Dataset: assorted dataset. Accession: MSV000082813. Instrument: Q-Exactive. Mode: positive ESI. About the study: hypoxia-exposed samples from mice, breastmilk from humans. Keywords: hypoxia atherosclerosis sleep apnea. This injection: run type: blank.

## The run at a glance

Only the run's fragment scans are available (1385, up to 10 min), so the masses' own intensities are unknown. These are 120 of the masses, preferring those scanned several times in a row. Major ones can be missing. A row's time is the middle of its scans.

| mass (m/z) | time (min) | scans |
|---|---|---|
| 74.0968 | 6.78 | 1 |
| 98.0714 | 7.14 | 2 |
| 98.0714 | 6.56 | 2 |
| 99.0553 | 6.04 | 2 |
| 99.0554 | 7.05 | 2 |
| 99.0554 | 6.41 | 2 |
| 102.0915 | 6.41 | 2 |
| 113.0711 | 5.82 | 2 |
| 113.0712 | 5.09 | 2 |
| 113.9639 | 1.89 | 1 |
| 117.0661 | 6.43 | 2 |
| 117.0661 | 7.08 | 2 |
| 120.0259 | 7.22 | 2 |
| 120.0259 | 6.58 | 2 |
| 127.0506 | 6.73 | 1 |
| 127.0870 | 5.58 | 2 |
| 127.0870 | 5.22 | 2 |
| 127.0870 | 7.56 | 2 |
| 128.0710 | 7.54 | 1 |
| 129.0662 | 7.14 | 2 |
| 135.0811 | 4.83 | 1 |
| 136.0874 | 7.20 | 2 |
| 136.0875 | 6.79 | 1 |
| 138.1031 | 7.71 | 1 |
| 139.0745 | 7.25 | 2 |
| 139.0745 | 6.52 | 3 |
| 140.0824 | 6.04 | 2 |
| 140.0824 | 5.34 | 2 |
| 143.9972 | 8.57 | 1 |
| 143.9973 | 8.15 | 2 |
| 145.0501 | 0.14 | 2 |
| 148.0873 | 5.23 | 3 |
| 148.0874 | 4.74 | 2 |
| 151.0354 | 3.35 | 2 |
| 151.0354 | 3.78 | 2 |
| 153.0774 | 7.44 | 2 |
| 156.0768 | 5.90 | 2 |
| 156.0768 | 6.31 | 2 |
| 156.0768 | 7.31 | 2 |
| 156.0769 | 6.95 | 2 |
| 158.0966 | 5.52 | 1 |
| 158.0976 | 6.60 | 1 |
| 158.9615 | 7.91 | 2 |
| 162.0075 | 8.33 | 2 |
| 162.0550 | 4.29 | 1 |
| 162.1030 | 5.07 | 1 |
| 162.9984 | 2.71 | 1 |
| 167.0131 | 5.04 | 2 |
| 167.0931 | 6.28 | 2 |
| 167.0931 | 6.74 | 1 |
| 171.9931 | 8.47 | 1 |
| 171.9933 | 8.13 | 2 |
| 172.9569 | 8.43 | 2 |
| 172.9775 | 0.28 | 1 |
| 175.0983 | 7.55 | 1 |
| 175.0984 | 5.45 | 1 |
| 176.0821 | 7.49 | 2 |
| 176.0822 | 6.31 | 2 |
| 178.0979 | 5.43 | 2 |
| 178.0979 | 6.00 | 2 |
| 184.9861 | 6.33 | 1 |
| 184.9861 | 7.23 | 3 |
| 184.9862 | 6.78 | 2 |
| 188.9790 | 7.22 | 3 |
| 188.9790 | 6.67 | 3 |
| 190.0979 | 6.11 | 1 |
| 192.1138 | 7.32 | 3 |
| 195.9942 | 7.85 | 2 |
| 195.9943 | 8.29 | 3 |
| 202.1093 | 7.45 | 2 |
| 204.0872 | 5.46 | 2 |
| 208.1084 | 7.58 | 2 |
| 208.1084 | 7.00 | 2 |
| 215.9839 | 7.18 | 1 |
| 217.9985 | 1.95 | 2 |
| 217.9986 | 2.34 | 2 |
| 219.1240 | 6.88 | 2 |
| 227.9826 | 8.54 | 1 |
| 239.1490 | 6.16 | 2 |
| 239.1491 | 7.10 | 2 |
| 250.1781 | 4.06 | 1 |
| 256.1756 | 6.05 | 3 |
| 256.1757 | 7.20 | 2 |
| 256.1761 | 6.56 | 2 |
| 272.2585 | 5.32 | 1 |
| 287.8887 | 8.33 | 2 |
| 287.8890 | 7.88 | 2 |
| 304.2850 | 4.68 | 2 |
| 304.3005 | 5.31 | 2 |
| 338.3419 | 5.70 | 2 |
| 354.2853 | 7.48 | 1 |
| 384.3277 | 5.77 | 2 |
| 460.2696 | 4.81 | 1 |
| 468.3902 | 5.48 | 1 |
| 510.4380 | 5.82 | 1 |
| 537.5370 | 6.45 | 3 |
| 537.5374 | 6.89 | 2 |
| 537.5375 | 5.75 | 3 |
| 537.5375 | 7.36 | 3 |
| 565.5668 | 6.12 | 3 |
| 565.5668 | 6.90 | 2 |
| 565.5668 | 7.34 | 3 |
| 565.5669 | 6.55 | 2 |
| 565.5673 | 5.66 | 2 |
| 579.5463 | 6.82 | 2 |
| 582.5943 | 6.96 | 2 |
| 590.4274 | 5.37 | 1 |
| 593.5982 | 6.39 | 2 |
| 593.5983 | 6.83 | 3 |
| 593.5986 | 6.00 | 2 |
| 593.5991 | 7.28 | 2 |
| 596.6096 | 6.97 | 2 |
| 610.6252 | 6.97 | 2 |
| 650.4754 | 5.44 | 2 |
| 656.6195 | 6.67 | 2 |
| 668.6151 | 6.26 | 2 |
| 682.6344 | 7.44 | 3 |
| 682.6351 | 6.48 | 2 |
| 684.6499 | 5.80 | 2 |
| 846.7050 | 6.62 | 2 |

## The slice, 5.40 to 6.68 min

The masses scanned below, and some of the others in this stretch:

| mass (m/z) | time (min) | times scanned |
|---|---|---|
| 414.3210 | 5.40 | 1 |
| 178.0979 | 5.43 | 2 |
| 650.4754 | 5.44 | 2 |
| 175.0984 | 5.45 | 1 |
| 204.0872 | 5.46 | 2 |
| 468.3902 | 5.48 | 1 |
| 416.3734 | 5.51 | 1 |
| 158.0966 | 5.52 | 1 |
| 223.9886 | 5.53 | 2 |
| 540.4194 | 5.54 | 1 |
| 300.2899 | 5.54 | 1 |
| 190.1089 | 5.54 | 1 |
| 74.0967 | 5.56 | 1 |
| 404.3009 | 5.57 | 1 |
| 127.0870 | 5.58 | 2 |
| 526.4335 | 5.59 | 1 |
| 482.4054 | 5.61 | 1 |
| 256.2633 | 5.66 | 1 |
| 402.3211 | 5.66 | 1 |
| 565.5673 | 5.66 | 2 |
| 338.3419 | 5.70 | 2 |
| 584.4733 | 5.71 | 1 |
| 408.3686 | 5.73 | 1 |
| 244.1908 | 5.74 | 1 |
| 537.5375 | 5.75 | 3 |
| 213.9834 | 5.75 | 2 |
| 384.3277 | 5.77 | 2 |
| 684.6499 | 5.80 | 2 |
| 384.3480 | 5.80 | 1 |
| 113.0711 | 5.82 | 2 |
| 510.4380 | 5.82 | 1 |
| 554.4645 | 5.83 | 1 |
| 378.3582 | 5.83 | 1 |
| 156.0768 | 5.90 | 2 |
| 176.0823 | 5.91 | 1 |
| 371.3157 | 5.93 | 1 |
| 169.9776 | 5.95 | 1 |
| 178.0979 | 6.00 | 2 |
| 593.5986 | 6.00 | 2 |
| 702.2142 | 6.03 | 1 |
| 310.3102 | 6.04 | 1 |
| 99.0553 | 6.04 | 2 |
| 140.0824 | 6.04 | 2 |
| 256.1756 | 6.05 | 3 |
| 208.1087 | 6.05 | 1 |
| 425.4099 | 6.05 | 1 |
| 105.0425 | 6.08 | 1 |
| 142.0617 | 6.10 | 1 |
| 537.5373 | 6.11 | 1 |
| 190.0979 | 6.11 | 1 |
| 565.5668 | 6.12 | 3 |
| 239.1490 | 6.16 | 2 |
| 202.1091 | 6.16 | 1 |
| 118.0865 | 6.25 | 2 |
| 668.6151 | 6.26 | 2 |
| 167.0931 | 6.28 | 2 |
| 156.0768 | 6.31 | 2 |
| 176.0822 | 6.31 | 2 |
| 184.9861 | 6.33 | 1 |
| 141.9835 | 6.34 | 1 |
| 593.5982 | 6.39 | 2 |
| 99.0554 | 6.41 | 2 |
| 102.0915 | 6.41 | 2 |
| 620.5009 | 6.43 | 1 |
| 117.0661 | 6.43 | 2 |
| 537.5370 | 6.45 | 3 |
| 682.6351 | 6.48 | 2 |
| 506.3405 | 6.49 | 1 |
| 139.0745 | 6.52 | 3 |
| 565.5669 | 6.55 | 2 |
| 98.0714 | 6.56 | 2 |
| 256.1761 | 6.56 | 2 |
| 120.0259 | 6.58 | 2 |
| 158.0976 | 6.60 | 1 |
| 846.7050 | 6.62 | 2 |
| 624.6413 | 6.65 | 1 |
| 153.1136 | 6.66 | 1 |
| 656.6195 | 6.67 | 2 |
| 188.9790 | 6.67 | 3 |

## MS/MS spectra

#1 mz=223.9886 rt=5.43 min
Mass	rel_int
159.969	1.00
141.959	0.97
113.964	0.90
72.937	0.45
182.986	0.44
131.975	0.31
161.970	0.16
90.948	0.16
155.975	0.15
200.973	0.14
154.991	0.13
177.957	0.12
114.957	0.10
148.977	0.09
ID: Reads as inorganic or metal-containing ion. Estimated probability 0.80.

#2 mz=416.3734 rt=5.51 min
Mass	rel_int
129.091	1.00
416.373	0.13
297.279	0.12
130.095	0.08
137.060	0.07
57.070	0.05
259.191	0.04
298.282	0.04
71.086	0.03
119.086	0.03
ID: Candidate ion formulas, none certain: C24H50NO4+ 0.88. Assuming C24H50NO4+: fragments: 297.279 C19H37O2+, 259.191 C14H27O4+, 137.060 C8H9O2+, 129.091 C7H13O2+, 57.070 C4H9+. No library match.

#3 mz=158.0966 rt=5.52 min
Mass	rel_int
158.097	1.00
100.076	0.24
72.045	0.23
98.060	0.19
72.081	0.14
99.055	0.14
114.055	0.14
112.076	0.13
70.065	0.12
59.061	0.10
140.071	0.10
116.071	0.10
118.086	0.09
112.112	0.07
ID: Formula: undetermined. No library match.

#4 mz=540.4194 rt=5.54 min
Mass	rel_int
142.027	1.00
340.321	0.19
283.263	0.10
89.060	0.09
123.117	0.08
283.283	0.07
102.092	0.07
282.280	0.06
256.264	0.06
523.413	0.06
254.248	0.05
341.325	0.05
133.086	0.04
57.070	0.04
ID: Low-mass fragments fit 123.117 C9H15+, 102.092 C5H12NO+, 89.060 C4H9O2+. Formula: undetermined. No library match.

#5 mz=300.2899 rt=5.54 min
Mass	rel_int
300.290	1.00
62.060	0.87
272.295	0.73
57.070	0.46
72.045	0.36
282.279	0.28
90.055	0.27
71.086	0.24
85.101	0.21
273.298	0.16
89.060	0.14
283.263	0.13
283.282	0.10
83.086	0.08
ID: N-acylethanolamine; NAE 16:0; C18H37NO2; [M+H]+.
Peak assignments:
- 57.070 C4H9+
- 62.060 C2H8NO+
- 71.086 C5H11+
- 72.045 C3H6NO+
- 83.086 C6H11+
- 85.101 C6H13+
- 90.055 C3H8NO2+
- 272.295 C17H38NO+
- 282.279 C18H36NO+
- 283.263 C18H35O2+
- 300.290 C18H38NO2+ (precursor)

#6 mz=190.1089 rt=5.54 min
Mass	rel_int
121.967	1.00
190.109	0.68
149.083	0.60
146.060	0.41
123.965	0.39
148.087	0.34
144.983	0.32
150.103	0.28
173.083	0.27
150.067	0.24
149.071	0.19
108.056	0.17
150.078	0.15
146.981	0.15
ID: Ion formula probably C9H12N5+.

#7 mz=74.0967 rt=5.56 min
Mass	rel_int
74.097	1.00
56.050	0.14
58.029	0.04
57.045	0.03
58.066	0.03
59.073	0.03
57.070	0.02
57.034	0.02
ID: C4H12N+; most likely C4H11N as [M+H]+. No structure assigned.

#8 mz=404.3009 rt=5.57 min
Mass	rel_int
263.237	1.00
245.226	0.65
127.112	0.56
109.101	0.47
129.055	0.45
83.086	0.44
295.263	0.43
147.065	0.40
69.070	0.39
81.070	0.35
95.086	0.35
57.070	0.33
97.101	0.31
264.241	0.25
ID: C21H42NO6+; most likely C21H38O6 as [M+NH4]+. No structure assigned. Estimated probability 0.94.
Peak assignments:
- 57.070 C4H9+
- 69.070 C5H9+
- 81.070 C6H9+
- 83.086 C6H11+
- 95.086 C7H11+
- 97.101 C7H13+
- 109.101 C8H13+
- 127.112 C8H15O+
- 129.055 C6H9O3+
- 147.065 C6H11O4+
- 245.226 C18H29+
- 263.237 C18H31O+
- 295.263 C19H35O2+

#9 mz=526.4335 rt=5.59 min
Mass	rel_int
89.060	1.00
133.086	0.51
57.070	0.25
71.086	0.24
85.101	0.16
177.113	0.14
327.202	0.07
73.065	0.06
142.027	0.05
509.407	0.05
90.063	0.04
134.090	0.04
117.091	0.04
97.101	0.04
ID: Tentatively CCCCCCCCCCCCCOCCOCCOCCOCCOCCOCCOCCO or a related isomer (C27H56O8, [M+NH4]+). Estimated probability 0.68. Class: Organooxygen compounds.
Peak assignments:
- 57.070 C4H9+
- 71.086 C5H11+
- 73.065 C4H9O+
- 85.101 C6H13+
- 327.202 C14H31O8+
- 509.407 C27H57O8+

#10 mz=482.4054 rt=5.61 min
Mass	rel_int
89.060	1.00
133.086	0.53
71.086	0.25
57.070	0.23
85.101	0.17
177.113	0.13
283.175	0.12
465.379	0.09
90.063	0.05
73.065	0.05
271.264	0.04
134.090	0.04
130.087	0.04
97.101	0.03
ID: C25H56NO7+; most likely C25H52O7 as [M+NH4]+. No structure assigned. Estimated probability 1.00. Class: Organooxygen compounds.
Peak assignments:
- 57.070 C4H9+
- 71.086 C5H11+
- 73.065 C4H9O+
- 85.101 C6H13+
- 283.175 C12H27O7+
- 465.379 C25H53O7+

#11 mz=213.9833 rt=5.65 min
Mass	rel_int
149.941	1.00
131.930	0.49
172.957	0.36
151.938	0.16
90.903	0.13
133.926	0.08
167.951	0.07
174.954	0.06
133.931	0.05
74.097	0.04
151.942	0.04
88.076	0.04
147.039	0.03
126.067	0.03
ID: Reads as inorganic or metal-containing ion. Estimated probability 0.80.

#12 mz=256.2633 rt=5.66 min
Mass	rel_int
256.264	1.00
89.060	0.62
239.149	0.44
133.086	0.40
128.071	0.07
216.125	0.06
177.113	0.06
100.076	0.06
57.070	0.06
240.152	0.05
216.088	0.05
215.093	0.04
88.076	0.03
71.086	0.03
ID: Ion formula C16H34NO+; adduct and structure open. This scan alone may not settle the call. Some main peaks are unassigned, so the spectrum may be mixed.

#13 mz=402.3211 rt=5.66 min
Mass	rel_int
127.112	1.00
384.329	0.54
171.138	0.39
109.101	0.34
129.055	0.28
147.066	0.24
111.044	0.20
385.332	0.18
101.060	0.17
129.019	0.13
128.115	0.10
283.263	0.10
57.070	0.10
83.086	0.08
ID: Ion formula probably C22H44NO5+. This ion alone may not settle the call. Estimated probability 0.70.
Peak assignments:
- 57.070 C4H9+
- 83.086 C6H11+
- 101.060 C5H9O2+
- 109.101 C8H13+
- 111.044 C6H7O2+
- 127.112 C8H15O+
- 129.019 C5H5O4+
- 129.055 C6H9O3+
- 147.066 C6H11O4+
- 171.138 C10H19O2+
- 283.263 C18H35O2+

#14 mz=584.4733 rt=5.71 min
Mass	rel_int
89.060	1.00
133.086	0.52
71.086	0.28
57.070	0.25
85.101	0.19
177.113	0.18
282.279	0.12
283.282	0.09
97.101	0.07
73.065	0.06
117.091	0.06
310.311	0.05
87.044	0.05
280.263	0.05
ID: Tentatively CCCCCCCCCCCCCCOCCOCCOCCOCCOCCOCCOCCOCCO or a related isomer (C30H62O9, [M+NH4]+). Estimated probability 0.59. Class: Organooxygen compounds.
Peak assignments:
- 57.070 C4H9+
- 71.086 C5H11+
- 73.065 C4H9O+
- 85.101 C6H13+
- 87.044 C4H7O2+
- 89.060 C4H9O2+
- 97.101 C7H13+
- 117.091 C6H13O2+
- 133.086 C6H13O3+
- 177.113 C8H17O4+
- 280.263 C18H34NO+
- 282.279 C18H36NO+
- 310.311 C20H40NO+

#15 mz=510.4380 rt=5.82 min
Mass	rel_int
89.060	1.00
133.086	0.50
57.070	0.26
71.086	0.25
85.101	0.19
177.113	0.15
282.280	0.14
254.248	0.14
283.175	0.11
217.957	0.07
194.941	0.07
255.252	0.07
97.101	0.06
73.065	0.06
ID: Tentatively CCCCCCCCCCCCCCCOCCOCCOCCOCCOCCOCCO or a related isomer (C27H56O7, [M+NH4]+). Estimated probability 0.62. Class: Organooxygen compounds.
Peak assignments:
- 57.070 C4H9+
- 71.086 C5H11+
- 73.065 C4H9O+
- 85.101 C6H13+
- 97.101 C7H13+
- 254.248 C16H32NO+
- 283.175 C12H27O7+

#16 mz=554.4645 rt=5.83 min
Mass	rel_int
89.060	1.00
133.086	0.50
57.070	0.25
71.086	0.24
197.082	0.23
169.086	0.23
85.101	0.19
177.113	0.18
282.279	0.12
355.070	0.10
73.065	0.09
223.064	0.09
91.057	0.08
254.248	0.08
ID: Tentatively CCCCCCCCCCCCCCCOCCOCCOCCOCCOCCOCCOCCO or a related isomer (C29H60O8, [M+NH4]+). Estimated probability 0.60. Class: Organooxygen compounds.
Peak assignments:
- 57.070 C4H9+
- 71.086 C5H11+
- 73.065 C4H9O+
- 85.101 C6H13+
- 169.086 C9H13O3+
- 197.082 C10H13O4+
- 254.248 C16H32NO+
- 282.279 C18H36NO+

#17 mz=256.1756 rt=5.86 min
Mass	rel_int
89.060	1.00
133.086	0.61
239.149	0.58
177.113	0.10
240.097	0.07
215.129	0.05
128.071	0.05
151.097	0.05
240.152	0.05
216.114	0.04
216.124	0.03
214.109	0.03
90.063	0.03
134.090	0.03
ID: Likely pentaethylene glycol, OCCOCCOCCOCCOCCO (C10H22O6, [M+NH4]+). Estimated probability 0.88. Class: Organooxygen compounds.
Peak assignments:
- 89.060 C4H9O2+ from *CCOCCO
- 133.086 C6H13O3+ from *CCOCCOCCO
- 151.097 C6H15O4+ from *OCCOCCOCCO
- 177.113 C8H17O4+ from *CCOCCOCCOCCO
- 239.149 C10H23O6+
Structure candidates for C10H22O6 [M+NH4]+, most likely first:
- pentaethylene glycol, OCCOCCOCCOCCOCCO: 0.88
- other: 0.12

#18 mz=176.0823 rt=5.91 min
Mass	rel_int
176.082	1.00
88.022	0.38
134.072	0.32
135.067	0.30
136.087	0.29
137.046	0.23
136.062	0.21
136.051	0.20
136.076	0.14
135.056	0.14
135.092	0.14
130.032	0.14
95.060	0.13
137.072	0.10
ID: Ion formula probably C9H10N3O+. Estimated probability 0.52.
Peak assignments:
- 95.060 C5H7N2+
- 134.072 C7H8N3+
- 135.056 C7H7N2O+
- 136.051 C6H6N3O+
- 136.076 C8H10NO+
- 137.072 C7H9N2O+
- 176.082 C9H10N3O+ (precursor)

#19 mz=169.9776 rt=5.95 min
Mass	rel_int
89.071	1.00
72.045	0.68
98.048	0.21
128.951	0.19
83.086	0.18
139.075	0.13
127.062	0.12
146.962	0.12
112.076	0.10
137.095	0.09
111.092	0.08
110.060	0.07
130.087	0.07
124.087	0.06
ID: Formula: undetermined. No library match.

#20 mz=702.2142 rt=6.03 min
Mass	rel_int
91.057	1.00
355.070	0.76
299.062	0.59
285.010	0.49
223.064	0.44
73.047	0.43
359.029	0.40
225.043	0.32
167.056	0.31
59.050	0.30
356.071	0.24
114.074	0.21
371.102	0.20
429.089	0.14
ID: Reads as siloxane background ion. Estimated probability 0.95.

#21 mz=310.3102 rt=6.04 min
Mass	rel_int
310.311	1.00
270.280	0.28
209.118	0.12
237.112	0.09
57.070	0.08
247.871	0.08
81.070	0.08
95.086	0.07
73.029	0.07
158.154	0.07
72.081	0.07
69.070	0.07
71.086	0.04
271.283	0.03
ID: Ion formula probably C20H40NO+. Estimated probability 0.88.
Peak assignments:
- 57.070 C4H9+
- 69.070 C5H9+
- 71.086 C5H11+
- 72.081 C4H10N+
- 81.070 C6H9+
- 95.086 C7H11+
- 158.154 C9H20NO+
- 270.280 C17H36NO+
- 310.311 C20H40NO+ (precursor)

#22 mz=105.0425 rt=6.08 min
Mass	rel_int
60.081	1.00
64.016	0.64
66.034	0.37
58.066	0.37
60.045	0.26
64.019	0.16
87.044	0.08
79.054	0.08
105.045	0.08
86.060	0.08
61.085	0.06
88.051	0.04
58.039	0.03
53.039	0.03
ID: Ion formula C4H6N2Na+; adduct and structure open. This ion alone may not settle the call.

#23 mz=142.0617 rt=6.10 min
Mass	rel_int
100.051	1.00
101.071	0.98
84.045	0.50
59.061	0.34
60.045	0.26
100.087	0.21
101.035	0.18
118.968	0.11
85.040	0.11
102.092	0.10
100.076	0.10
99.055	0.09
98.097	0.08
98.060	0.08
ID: Ion formula probably C5H8N3O2+. Estimated probability 0.69.
Peak assignments:
- 59.061 C2H7N2+
- 60.045 C2H6NO+
- 84.045 C4H6NO+
- 85.040 C3H5N2O+
- 99.055 C4H7N2O+
- 100.051 C3H6N3O+
- 101.035 C3H5N2O2+

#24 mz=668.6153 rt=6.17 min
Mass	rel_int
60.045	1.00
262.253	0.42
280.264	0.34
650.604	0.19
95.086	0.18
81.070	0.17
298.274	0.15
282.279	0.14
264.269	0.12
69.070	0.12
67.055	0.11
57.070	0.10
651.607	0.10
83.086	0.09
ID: Precursor loses H2O to 650.604. Low-mass fragments fit 95.086 C7H11+, 83.086 C6H11+, 81.070 C6H9+, 69.070 C5H9+, 67.055 C5H7+, 60.045 C2H6NO+, 57.070 C4H9+. Formula: undetermined. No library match.

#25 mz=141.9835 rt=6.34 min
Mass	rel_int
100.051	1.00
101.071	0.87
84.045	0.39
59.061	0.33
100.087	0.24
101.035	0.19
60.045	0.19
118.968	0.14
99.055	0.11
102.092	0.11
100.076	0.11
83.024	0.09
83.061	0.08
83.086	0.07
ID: Formula: undetermined. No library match.

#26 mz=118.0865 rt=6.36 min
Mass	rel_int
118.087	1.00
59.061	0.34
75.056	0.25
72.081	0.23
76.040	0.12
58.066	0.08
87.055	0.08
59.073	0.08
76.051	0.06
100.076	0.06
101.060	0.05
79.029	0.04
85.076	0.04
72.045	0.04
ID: Ion formula C5H12NO2+; adduct and structure open.

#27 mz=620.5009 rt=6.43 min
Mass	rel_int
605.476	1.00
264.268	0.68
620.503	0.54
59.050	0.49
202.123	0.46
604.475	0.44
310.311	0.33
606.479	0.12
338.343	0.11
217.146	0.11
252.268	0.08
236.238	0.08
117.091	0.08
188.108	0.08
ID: Low-mass fragments fit 117.091 C6H13O2+, 59.050 C3H7O+. Formula: undetermined. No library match.

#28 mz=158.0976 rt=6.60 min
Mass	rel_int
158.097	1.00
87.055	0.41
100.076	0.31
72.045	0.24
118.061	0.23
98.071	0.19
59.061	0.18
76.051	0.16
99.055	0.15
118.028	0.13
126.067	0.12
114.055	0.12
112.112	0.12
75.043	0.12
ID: Formula: undetermined. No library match.

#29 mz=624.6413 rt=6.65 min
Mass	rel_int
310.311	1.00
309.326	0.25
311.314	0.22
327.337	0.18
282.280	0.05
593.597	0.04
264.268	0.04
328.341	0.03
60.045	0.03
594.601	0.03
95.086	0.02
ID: Candidate ion formulas, none certain: C39H82N3O2+ 0.19. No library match.

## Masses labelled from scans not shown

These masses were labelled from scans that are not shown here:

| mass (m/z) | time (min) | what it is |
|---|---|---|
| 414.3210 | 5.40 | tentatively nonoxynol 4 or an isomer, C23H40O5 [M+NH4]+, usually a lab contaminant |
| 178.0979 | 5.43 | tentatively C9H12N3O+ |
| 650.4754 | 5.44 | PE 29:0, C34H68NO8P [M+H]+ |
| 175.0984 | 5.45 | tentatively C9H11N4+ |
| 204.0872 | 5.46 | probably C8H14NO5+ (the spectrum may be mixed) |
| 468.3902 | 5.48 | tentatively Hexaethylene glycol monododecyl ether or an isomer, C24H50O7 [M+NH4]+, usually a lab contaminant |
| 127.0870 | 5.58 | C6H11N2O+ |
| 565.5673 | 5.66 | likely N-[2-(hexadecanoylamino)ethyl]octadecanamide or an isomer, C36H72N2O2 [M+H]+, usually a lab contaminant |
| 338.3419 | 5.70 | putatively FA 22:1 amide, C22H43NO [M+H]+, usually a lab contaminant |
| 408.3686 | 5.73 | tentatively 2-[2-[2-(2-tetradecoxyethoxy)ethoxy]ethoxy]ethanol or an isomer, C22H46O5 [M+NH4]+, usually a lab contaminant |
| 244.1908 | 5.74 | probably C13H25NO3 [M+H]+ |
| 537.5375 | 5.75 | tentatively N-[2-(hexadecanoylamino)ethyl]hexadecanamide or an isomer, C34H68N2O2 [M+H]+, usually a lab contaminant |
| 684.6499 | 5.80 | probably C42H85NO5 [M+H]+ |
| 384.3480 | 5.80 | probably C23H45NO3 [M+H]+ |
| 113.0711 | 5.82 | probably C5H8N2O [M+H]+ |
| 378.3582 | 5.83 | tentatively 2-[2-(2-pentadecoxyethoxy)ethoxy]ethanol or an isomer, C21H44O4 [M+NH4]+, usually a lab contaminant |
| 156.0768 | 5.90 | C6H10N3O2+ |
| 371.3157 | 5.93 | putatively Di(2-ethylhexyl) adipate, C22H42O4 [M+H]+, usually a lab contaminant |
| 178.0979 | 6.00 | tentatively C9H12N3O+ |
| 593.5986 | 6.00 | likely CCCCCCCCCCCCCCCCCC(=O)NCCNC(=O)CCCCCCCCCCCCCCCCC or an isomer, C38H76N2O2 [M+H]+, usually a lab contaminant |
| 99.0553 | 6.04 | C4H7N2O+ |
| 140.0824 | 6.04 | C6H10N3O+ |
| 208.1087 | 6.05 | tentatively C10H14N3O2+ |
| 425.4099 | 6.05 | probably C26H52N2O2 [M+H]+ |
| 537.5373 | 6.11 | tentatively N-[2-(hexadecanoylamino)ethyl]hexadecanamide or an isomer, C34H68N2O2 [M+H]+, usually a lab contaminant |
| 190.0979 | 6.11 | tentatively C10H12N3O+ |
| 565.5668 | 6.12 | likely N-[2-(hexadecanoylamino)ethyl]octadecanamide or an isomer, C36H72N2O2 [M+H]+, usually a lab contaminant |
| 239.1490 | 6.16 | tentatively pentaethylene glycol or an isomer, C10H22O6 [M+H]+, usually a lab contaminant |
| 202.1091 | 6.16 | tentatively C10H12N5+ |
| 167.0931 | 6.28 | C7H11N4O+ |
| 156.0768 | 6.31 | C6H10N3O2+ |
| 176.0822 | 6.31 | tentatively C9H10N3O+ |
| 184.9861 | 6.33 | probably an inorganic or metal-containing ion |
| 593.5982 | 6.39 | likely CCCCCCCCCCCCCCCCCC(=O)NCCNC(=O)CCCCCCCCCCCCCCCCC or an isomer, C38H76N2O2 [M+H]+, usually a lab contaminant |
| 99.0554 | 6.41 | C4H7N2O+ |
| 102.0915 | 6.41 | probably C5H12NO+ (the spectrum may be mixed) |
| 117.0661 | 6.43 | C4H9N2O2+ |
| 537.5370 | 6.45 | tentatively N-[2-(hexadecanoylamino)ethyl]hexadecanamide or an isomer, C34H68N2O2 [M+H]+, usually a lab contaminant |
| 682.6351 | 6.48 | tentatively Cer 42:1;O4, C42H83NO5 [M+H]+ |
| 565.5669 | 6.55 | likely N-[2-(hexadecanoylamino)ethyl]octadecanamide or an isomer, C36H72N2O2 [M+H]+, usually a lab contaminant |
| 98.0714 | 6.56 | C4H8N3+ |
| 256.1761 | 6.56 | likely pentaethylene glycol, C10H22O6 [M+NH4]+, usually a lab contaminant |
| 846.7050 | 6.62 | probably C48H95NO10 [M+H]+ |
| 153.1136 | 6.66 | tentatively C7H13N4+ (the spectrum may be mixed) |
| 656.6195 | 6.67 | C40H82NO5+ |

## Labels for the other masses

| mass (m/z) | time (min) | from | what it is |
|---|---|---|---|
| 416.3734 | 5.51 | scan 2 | not assigned |
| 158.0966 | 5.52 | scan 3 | not assigned |
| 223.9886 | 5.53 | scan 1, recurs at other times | probably an inorganic or metal-containing ion (perhaps background, or a peak's tail) |
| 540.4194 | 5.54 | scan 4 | not assigned |
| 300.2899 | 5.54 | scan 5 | NAE 16:0, C18H37NO2 [M+H]+ |
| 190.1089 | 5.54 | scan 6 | tentatively C9H12N5+ |
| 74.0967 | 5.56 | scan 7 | probably C4H11N [M+H]+ |
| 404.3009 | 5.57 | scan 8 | probably C21H38O6 [M+NH4]+ |
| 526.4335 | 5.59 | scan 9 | tentatively CCCCCCCCCCCCCOCCOCCOCCOCCOCCOCCOCCO or an isomer, C27H56O8 [M+NH4]+, usually a lab contaminant |
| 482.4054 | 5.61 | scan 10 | probably C25H52O7 [M+NH4]+ |
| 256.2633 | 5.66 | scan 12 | probably C16H34NO+ (the spectrum may be mixed) |
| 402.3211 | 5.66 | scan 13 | tentatively C22H44NO5+ |
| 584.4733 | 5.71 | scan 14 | tentatively CCCCCCCCCCCCCCOCCOCCOCCOCCOCCOCCOCCOCCO or an isomer, C30H62O9 [M+NH4]+, usually a lab contaminant |
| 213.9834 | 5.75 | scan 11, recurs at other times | probably an inorganic or metal-containing ion (perhaps background, or a peak's tail) |
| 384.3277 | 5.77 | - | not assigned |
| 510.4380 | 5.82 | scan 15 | tentatively CCCCCCCCCCCCCCCOCCOCCOCCOCCOCCOCCO or an isomer, C27H56O7 [M+NH4]+, usually a lab contaminant |
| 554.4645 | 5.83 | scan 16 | tentatively CCCCCCCCCCCCCCCOCCOCCOCCOCCOCCOCCOCCO or an isomer, C29H60O8 [M+NH4]+, usually a lab contaminant |
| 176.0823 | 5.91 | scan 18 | tentatively C9H10N3O+ |
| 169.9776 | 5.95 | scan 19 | not assigned |
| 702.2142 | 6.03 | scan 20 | probably a siloxane background ion |
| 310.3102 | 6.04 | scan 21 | tentatively C20H40NO+ |
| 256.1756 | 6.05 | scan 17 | likely pentaethylene glycol, C10H22O6 [M+NH4]+, usually a lab contaminant |
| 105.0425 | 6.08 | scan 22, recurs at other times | probably C4H6N2Na+ (perhaps background, or a peak's tail) |
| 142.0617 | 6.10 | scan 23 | tentatively C5H8N3O2+ |
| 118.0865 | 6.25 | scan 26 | probably C5H12NO2+ |
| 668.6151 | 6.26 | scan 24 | not assigned |
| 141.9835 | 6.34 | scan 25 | not assigned |
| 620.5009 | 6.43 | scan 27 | not assigned |
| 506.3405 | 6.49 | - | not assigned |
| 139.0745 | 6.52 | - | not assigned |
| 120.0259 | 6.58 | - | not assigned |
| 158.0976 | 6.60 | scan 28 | not assigned |
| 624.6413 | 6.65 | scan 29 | not assigned |
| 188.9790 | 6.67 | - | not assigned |